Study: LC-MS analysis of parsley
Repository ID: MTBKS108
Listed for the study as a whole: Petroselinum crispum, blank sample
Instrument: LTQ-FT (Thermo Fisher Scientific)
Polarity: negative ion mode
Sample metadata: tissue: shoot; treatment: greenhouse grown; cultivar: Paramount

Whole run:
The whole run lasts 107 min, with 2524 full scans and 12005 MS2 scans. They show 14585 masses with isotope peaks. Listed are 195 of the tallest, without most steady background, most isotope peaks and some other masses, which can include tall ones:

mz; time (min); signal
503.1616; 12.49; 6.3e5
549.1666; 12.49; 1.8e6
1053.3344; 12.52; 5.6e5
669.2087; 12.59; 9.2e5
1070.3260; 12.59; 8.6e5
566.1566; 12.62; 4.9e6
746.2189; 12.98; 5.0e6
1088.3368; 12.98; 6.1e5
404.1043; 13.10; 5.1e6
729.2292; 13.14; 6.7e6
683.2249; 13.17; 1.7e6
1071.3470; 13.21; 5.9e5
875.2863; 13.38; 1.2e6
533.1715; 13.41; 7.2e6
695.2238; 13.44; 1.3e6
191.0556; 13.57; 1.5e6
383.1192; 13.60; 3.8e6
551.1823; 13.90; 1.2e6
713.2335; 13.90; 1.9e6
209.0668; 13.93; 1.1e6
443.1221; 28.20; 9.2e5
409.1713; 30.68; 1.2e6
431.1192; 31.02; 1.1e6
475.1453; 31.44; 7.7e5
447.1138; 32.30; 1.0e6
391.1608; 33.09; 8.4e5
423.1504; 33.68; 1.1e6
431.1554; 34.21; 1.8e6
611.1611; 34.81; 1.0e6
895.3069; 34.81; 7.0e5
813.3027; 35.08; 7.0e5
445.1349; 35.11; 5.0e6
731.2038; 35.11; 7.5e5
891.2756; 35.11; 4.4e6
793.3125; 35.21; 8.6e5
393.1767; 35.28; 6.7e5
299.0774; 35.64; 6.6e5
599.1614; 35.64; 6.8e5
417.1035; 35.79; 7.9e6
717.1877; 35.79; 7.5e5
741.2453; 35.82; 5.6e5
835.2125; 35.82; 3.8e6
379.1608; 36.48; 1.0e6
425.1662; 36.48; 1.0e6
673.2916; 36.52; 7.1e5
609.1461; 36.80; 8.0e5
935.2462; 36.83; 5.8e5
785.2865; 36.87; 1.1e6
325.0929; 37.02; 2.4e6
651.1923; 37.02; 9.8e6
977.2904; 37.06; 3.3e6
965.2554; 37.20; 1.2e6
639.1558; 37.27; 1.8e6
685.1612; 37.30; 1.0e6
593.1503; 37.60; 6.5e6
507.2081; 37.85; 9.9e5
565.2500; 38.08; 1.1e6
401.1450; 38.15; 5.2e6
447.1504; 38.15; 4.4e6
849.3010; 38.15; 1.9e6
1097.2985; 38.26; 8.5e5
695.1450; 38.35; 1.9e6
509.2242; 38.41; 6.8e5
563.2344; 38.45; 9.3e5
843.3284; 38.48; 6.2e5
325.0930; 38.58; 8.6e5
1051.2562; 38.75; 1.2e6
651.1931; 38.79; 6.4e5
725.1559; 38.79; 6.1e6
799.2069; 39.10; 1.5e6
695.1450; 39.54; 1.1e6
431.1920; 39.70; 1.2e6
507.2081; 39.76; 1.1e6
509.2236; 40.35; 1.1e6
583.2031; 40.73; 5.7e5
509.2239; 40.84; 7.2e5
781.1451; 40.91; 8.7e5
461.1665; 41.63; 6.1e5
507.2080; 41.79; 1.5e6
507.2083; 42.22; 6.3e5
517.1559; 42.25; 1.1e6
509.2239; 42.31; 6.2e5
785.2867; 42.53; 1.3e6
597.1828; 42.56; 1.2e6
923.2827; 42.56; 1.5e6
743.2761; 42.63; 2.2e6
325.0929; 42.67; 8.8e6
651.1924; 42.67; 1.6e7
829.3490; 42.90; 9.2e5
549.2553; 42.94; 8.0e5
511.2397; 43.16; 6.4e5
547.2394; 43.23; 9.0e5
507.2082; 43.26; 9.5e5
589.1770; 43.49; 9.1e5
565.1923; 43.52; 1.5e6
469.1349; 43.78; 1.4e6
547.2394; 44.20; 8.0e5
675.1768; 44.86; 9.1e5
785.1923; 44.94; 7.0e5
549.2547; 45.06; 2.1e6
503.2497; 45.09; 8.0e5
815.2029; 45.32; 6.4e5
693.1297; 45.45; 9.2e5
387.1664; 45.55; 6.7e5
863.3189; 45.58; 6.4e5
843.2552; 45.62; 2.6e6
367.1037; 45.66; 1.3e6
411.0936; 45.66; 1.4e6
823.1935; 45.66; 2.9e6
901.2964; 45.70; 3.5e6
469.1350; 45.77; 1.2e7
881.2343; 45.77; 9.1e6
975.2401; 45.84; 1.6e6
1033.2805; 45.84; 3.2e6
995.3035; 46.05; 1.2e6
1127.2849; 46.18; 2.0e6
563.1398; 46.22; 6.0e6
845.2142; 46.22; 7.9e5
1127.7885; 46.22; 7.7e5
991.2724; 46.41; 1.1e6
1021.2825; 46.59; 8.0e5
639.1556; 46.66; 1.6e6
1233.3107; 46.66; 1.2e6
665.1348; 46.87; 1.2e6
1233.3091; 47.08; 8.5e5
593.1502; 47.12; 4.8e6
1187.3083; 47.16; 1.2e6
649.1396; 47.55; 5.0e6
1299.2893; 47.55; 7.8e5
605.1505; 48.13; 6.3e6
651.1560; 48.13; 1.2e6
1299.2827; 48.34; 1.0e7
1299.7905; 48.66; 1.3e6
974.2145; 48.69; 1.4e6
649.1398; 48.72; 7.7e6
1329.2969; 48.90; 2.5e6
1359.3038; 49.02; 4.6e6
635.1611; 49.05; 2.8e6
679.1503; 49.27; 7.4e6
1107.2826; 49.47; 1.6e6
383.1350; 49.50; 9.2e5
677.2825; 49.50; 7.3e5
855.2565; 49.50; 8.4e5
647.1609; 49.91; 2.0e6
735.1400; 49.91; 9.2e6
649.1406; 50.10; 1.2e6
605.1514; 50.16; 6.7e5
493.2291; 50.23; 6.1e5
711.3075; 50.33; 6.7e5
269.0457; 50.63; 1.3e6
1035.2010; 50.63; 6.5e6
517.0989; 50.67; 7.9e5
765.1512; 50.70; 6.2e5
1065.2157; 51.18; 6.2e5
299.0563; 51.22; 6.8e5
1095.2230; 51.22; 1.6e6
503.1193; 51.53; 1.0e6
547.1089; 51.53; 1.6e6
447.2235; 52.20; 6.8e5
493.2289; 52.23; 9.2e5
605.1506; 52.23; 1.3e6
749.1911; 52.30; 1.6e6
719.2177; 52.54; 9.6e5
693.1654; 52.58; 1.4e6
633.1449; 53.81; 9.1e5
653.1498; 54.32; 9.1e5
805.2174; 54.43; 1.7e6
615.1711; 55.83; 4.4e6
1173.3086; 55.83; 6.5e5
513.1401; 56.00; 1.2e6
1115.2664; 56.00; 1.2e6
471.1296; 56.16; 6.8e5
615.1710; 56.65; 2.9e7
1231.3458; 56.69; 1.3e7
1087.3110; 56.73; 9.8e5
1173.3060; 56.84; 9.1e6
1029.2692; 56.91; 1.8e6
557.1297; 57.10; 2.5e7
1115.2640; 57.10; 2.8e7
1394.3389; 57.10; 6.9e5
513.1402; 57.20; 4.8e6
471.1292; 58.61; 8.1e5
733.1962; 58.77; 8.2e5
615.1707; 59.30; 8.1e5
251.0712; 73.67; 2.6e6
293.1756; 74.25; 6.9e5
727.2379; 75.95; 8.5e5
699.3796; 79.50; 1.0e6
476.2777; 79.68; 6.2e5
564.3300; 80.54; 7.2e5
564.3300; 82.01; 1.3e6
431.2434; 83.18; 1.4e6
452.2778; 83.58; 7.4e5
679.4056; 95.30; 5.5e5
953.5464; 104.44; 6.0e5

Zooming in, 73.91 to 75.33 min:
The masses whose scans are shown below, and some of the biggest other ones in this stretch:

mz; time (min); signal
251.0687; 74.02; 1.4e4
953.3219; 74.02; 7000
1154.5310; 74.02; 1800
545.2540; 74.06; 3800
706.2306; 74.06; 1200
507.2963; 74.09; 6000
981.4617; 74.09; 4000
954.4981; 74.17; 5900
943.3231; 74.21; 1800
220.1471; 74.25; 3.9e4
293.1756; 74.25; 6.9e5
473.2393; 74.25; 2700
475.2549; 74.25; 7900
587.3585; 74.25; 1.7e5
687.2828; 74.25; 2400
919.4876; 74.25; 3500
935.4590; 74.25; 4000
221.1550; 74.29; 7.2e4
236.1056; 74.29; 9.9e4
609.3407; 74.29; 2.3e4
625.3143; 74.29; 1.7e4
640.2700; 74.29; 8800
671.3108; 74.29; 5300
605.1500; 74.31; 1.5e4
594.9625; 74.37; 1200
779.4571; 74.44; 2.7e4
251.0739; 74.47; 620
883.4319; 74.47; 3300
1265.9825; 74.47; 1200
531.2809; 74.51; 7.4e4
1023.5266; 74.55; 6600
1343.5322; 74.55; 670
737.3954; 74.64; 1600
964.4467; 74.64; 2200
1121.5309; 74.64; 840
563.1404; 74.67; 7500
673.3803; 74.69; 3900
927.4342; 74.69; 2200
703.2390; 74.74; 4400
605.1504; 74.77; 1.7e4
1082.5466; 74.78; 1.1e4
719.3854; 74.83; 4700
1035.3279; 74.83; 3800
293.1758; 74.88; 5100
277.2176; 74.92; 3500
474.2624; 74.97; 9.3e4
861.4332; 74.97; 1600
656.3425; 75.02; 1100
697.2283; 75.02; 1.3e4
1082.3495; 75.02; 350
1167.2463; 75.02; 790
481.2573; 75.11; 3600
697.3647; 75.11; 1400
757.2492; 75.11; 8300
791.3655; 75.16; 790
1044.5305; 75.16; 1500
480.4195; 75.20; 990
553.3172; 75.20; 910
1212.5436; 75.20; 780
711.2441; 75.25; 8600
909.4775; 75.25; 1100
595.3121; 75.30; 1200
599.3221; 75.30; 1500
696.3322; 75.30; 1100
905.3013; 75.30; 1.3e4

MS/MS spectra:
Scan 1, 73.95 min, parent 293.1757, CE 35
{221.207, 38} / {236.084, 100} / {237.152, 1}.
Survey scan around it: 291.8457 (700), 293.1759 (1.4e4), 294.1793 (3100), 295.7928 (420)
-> Best ion formula, uncertain: C17H25O4-. Much of the strong signal is not assigned to this ion.

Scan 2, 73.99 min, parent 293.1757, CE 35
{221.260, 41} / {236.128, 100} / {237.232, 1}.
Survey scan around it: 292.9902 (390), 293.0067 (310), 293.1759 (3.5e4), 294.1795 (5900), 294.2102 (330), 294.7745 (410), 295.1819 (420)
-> Best ion formula, uncertain: C17H25O4-. Much of the strong signal is not assigned to this ion.

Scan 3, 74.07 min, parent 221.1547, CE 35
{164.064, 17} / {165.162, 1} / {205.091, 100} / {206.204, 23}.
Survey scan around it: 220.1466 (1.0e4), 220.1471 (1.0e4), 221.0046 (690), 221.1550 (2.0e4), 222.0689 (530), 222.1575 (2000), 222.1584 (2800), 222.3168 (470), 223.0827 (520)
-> Best ion formula, uncertain: C14H21O2-. A better scan would help confirm this. Much of the strong signal is not assigned to this ion.

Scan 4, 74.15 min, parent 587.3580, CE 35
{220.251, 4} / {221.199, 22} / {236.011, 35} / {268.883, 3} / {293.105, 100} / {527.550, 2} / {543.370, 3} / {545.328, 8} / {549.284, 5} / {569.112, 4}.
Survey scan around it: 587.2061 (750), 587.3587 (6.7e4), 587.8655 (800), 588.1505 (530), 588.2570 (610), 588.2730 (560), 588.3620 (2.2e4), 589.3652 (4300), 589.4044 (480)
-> Best ion formula, uncertain: C34H51O8-.

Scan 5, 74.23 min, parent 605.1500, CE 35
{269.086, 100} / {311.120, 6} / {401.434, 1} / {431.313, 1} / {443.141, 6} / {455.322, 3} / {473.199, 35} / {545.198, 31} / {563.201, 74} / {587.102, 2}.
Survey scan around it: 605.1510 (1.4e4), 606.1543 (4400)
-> Best ion formula, uncertain: C28H29O15-. A better scan would help confirm this. Much of the strong signal is not assigned to this ion.

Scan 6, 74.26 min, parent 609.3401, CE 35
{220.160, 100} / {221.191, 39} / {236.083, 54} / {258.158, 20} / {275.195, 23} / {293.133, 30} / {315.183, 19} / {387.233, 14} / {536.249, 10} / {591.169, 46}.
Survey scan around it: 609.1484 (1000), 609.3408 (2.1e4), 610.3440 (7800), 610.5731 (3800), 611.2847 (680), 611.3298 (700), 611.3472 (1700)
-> Best ion formula, uncertain: C34H50NaO8-. This ion alone may not settle the call. Much of the strong signal is not assigned to this ion.

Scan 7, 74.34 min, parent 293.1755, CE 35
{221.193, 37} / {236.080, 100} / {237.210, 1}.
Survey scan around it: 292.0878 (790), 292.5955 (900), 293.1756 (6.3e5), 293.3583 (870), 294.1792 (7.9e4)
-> Best ion formula, uncertain: C17H25O4-. Much of the strong signal is not assigned to this ion.

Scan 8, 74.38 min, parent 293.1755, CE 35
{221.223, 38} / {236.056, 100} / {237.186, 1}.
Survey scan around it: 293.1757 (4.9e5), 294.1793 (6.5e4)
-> Best ion formula, uncertain: C17H25O4-. Much of the strong signal is not assigned to this ion.

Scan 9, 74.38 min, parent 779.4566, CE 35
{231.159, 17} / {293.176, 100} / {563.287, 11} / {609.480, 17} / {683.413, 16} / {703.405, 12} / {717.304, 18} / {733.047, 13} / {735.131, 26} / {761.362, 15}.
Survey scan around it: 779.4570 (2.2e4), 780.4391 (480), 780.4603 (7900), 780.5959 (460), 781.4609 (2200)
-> Best ion formula, uncertain: C42H67O13-. Estimated probability 0.66.
Peak assignments:
  293.176 = C17H25O4-
  563.287 = C30H43O10-
  703.405 = C39H59O11- loss of C3H8O2

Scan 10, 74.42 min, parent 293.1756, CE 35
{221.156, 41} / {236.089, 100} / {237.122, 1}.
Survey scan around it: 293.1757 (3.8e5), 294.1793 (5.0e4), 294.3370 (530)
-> Best ion formula, uncertain: C17H25O4-. Much of the strong signal is not assigned to this ion.

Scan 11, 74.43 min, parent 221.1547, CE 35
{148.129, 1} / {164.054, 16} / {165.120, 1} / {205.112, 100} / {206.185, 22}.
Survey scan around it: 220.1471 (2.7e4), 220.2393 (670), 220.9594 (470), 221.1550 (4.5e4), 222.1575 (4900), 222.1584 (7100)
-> Best ion formula, uncertain: C14H21O2-. A better scan would help confirm this. Much of the strong signal is not assigned to this ion.

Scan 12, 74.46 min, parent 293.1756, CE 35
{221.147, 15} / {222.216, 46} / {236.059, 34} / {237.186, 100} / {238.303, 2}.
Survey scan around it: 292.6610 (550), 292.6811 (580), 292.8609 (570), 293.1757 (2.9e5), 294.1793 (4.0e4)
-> Ion formula C17H25O4-; adduct and structure open. Estimated probability 1.00.
Peak assignments:
  237.186 = C15H25O2- loss of C2O2

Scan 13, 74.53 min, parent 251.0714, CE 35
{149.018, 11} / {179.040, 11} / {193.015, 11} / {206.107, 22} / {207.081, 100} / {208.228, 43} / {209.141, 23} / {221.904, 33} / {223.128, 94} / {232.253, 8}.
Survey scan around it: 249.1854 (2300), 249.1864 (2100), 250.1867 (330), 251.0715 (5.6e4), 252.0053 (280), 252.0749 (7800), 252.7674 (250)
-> Best ion formula, uncertain: C16H11O3-.

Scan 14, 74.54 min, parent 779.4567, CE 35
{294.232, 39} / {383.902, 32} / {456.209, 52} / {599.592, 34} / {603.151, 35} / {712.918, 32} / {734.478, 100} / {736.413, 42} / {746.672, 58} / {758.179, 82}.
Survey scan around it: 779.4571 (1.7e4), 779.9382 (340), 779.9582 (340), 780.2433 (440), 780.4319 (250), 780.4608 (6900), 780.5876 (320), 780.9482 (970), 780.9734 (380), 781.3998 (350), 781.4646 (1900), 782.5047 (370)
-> Best ion formula, uncertain: C42H67O13-. A better scan would help confirm this. Much of the strong signal is not assigned to this ion.

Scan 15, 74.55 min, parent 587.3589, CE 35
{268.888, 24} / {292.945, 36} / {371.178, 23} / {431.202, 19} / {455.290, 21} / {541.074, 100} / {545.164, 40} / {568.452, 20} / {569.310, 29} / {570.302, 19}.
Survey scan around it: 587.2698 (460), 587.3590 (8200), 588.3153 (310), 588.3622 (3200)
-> Best ion formula, uncertain: C34H51O8-. Much of the strong signal is not assigned to this ion.

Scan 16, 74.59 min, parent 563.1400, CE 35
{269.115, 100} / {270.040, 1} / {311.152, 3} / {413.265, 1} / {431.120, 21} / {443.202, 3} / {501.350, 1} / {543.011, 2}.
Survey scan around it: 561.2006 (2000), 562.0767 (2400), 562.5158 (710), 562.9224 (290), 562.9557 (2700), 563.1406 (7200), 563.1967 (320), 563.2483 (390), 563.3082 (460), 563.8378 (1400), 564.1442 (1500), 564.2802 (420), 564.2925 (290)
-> Best ion formula, uncertain: C26H27O14-. A better scan would help confirm this. Much of the strong signal is not assigned to this ion.

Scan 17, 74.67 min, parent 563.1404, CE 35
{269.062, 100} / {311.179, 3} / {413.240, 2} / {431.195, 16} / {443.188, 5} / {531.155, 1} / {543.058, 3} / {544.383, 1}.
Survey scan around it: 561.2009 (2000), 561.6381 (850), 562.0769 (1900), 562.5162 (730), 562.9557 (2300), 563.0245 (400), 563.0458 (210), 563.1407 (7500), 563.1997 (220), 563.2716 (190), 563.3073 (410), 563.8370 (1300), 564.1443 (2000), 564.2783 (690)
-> Best ion formula, uncertain: C26H27O14-. Estimated probability 0.73.

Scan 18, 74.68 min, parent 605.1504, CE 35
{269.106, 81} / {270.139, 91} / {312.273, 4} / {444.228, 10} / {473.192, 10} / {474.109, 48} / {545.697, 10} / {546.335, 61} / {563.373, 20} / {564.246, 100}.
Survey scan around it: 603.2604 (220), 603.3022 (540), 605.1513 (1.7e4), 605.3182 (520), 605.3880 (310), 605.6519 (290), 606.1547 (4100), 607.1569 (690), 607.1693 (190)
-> Best ion formula, uncertain: C28H29O15-. A better scan would help confirm this. Much of the strong signal is not assigned to this ion.

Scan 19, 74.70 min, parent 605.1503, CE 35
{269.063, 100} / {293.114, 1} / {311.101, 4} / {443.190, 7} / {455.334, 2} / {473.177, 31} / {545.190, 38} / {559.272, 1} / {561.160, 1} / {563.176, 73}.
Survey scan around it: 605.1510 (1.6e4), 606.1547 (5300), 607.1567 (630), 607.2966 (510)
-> Best ion formula, uncertain: C28H29O15-. A better scan would help confirm this.

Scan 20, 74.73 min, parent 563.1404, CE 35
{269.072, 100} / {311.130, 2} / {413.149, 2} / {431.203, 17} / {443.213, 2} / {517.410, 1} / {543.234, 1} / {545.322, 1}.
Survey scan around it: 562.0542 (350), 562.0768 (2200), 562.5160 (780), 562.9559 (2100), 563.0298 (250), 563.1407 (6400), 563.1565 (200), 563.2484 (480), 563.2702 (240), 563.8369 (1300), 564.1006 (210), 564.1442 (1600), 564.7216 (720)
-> Ion formula C26H27O14-; adduct and structure open. A better scan would help confirm this. Much of the strong signal is not assigned to this ion.

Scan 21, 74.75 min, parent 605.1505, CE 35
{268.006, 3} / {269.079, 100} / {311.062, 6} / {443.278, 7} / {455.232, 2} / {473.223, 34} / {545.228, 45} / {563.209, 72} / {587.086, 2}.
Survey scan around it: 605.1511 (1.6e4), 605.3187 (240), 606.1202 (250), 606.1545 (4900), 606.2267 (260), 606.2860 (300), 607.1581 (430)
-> Best ion formula, uncertain: C28H29O15-. A better scan would help confirm this. Much of the strong signal is not assigned to this ion.

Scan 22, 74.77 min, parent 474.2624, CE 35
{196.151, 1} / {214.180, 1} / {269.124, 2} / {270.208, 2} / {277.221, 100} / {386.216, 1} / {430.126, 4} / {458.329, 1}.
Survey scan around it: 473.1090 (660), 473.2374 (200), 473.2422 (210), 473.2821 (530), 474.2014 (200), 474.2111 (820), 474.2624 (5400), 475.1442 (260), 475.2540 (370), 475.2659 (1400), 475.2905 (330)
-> Best ion formula, uncertain: C23H41NO7P-. A better scan would help confirm this.

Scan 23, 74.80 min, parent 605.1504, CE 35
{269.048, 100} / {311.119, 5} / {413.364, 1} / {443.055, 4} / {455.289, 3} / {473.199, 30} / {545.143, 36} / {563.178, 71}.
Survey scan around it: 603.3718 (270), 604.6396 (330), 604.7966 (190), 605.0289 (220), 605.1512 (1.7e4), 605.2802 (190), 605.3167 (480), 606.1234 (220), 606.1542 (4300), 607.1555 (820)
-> Best ion formula, uncertain: C28H29O15-. A better scan would help confirm this. Much of the strong signal is not assigned to this ion.

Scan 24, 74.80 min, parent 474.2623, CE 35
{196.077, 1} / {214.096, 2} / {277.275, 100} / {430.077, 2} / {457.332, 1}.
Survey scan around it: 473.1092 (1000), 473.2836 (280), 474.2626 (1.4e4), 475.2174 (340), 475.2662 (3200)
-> Best ion formula, uncertain: C23H41NO7P-. A better scan would help confirm this.

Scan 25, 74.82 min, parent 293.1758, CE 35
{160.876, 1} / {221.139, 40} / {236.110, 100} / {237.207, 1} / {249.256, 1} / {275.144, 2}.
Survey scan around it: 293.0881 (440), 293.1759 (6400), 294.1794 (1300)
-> Best ion formula, uncertain: C17H25O4-. Much of the strong signal is not assigned to this ion.

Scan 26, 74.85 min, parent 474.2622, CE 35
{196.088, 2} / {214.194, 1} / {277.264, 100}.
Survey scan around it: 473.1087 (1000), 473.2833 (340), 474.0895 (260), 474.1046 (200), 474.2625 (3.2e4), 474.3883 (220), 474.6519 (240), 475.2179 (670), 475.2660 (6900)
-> Best ion formula, uncertain: C23H41NO7P-. A better scan would help confirm this.

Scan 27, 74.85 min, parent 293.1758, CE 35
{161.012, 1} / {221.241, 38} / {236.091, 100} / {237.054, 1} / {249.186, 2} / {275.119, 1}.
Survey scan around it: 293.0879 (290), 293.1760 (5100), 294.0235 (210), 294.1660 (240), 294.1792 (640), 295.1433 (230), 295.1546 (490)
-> Best ion formula, uncertain: C17H25O4-. A better scan would help confirm this. Much of the strong signal is not assigned to this ion.

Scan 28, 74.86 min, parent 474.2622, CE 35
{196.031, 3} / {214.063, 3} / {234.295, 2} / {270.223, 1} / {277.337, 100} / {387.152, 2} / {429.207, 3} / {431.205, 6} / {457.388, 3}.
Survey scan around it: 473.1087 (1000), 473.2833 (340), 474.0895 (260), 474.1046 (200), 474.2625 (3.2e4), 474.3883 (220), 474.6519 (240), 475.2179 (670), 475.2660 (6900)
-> Best ion formula, uncertain: C23H41NO7P-. A better scan would help confirm this. Much of the strong signal is not assigned to this ion.

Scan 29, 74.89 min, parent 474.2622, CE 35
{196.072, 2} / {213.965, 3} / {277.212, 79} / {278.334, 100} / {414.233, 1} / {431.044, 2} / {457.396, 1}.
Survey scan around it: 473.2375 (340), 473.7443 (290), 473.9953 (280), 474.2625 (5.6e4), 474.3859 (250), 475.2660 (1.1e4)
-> Best ion formula, uncertain: C23H41NO7P-. Much of the strong signal is not assigned to this ion.

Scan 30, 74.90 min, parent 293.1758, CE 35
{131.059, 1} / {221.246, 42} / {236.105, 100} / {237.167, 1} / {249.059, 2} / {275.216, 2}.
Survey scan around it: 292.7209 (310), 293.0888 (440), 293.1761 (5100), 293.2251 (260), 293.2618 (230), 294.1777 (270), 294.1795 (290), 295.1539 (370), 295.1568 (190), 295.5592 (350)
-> Best ion formula, uncertain: C17H25O4-. Estimated probability 0.73.
Peak assignments:
  236.105 = C13H16O4-•

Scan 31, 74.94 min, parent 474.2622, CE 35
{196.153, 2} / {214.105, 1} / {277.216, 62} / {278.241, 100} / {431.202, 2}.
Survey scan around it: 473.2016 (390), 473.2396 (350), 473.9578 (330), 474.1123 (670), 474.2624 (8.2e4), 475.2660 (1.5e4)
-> Best ion formula, uncertain: C23H41NO7P-. A better scan would help confirm this. Much of the strong signal is not assigned to this ion.

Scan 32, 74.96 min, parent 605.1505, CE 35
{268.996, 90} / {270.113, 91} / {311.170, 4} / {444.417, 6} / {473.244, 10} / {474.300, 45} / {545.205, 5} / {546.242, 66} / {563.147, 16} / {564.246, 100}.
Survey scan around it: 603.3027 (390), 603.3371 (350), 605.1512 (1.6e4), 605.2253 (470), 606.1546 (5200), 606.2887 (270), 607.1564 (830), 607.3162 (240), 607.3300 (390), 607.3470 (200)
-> Best ion formula, uncertain: C28H29O15-. A better scan would help confirm this. Much of the strong signal is not assigned to this ion.

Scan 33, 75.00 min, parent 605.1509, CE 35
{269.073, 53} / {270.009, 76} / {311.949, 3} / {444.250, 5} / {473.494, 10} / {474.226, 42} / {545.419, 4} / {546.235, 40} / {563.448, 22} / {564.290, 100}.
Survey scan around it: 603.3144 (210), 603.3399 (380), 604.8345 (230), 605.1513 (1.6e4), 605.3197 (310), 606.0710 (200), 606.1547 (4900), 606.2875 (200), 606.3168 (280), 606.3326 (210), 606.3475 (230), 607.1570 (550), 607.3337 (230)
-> Best ion formula, uncertain: C28H29O15-. Much of the strong signal is not assigned to this ion.

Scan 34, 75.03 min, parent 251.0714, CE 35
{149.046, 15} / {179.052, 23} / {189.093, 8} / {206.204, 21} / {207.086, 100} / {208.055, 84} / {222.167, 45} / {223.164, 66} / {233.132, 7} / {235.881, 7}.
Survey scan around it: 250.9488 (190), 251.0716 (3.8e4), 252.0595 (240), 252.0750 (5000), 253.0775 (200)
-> Best ion formula, uncertain: C16H11O3-. A better scan would help confirm this.

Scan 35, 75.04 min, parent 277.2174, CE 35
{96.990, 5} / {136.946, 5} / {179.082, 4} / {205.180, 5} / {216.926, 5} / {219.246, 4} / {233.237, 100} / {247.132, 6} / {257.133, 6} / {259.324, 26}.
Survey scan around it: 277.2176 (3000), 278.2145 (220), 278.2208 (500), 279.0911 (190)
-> Best ion formula, uncertain: C18H29O2-. Much of the strong signal is not assigned to this ion.

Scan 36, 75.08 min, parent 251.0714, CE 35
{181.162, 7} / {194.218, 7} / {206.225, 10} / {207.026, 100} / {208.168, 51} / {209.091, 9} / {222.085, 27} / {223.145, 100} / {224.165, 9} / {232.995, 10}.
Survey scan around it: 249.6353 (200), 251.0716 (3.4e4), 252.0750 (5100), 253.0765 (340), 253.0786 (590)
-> Best ion formula, uncertain: C16H11O3-. A better scan would help confirm this.

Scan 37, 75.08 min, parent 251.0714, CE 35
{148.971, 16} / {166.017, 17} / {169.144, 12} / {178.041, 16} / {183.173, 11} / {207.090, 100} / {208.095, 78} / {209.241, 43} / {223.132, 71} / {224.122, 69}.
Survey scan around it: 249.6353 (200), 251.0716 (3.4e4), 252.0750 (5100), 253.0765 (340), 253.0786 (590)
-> Best ion formula, uncertain: C16H11O3-. A better scan would help confirm this.

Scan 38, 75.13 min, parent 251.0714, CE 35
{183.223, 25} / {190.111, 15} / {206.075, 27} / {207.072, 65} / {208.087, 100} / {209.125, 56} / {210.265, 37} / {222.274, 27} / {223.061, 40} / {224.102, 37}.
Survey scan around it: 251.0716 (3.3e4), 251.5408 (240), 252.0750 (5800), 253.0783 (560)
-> Best ion formula, uncertain: C16H11O3-. A better scan would help confirm this.

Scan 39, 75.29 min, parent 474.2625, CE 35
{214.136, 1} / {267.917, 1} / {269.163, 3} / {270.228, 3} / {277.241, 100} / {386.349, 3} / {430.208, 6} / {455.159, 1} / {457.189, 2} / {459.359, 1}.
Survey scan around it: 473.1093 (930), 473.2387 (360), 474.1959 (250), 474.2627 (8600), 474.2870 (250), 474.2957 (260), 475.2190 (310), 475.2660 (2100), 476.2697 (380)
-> Candidate ion formulas, none certain: C23H41NO7P- 0.72. If right, neutral C23H42NO7P, [M-H]-. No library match.

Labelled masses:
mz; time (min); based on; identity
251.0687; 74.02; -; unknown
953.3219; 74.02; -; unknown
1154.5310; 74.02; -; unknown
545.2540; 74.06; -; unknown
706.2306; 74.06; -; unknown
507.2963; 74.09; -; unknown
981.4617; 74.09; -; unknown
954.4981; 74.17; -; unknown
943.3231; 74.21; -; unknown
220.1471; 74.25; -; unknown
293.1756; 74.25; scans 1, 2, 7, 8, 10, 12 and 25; tentatively C17H25O4- (the spectrum may be mixed)
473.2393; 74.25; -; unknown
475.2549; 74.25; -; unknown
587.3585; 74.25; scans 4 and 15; tentatively C34H51O8-
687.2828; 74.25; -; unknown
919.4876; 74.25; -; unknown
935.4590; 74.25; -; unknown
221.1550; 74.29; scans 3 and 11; tentatively C14H21O2- (the spectrum may be mixed)
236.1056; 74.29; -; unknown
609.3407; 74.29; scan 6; tentatively C34H50NaO8- (the spectrum may be mixed)
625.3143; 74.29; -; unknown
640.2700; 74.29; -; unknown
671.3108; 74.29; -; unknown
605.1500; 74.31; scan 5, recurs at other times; tentatively C28H29O15- (the spectrum may be mixed) (perhaps background, or a peak's tail)
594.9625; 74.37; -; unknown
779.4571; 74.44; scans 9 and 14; tentatively C42H67O13-
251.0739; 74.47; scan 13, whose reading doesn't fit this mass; unknown
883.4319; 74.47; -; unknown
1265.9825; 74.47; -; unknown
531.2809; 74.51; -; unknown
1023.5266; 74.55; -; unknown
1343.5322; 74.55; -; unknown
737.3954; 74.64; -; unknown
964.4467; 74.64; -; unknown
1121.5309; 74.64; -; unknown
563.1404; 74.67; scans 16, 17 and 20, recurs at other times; tentatively C26H27O14- (the spectrum may be mixed) (perhaps background, or a peak's tail)
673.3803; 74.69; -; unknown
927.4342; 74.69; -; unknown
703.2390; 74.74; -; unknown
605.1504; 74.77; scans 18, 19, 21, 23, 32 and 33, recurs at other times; tentatively C28H29O15- (the spectrum may be mixed) (perhaps background, or a peak's tail)
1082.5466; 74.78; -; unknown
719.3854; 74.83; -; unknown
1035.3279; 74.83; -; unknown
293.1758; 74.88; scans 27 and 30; tentatively C17H25O4- (the spectrum may be mixed)
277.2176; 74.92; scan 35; tentatively C18H29O2- (the spectrum may be mixed)
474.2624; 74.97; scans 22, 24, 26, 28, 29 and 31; tentatively C23H41NO7P-
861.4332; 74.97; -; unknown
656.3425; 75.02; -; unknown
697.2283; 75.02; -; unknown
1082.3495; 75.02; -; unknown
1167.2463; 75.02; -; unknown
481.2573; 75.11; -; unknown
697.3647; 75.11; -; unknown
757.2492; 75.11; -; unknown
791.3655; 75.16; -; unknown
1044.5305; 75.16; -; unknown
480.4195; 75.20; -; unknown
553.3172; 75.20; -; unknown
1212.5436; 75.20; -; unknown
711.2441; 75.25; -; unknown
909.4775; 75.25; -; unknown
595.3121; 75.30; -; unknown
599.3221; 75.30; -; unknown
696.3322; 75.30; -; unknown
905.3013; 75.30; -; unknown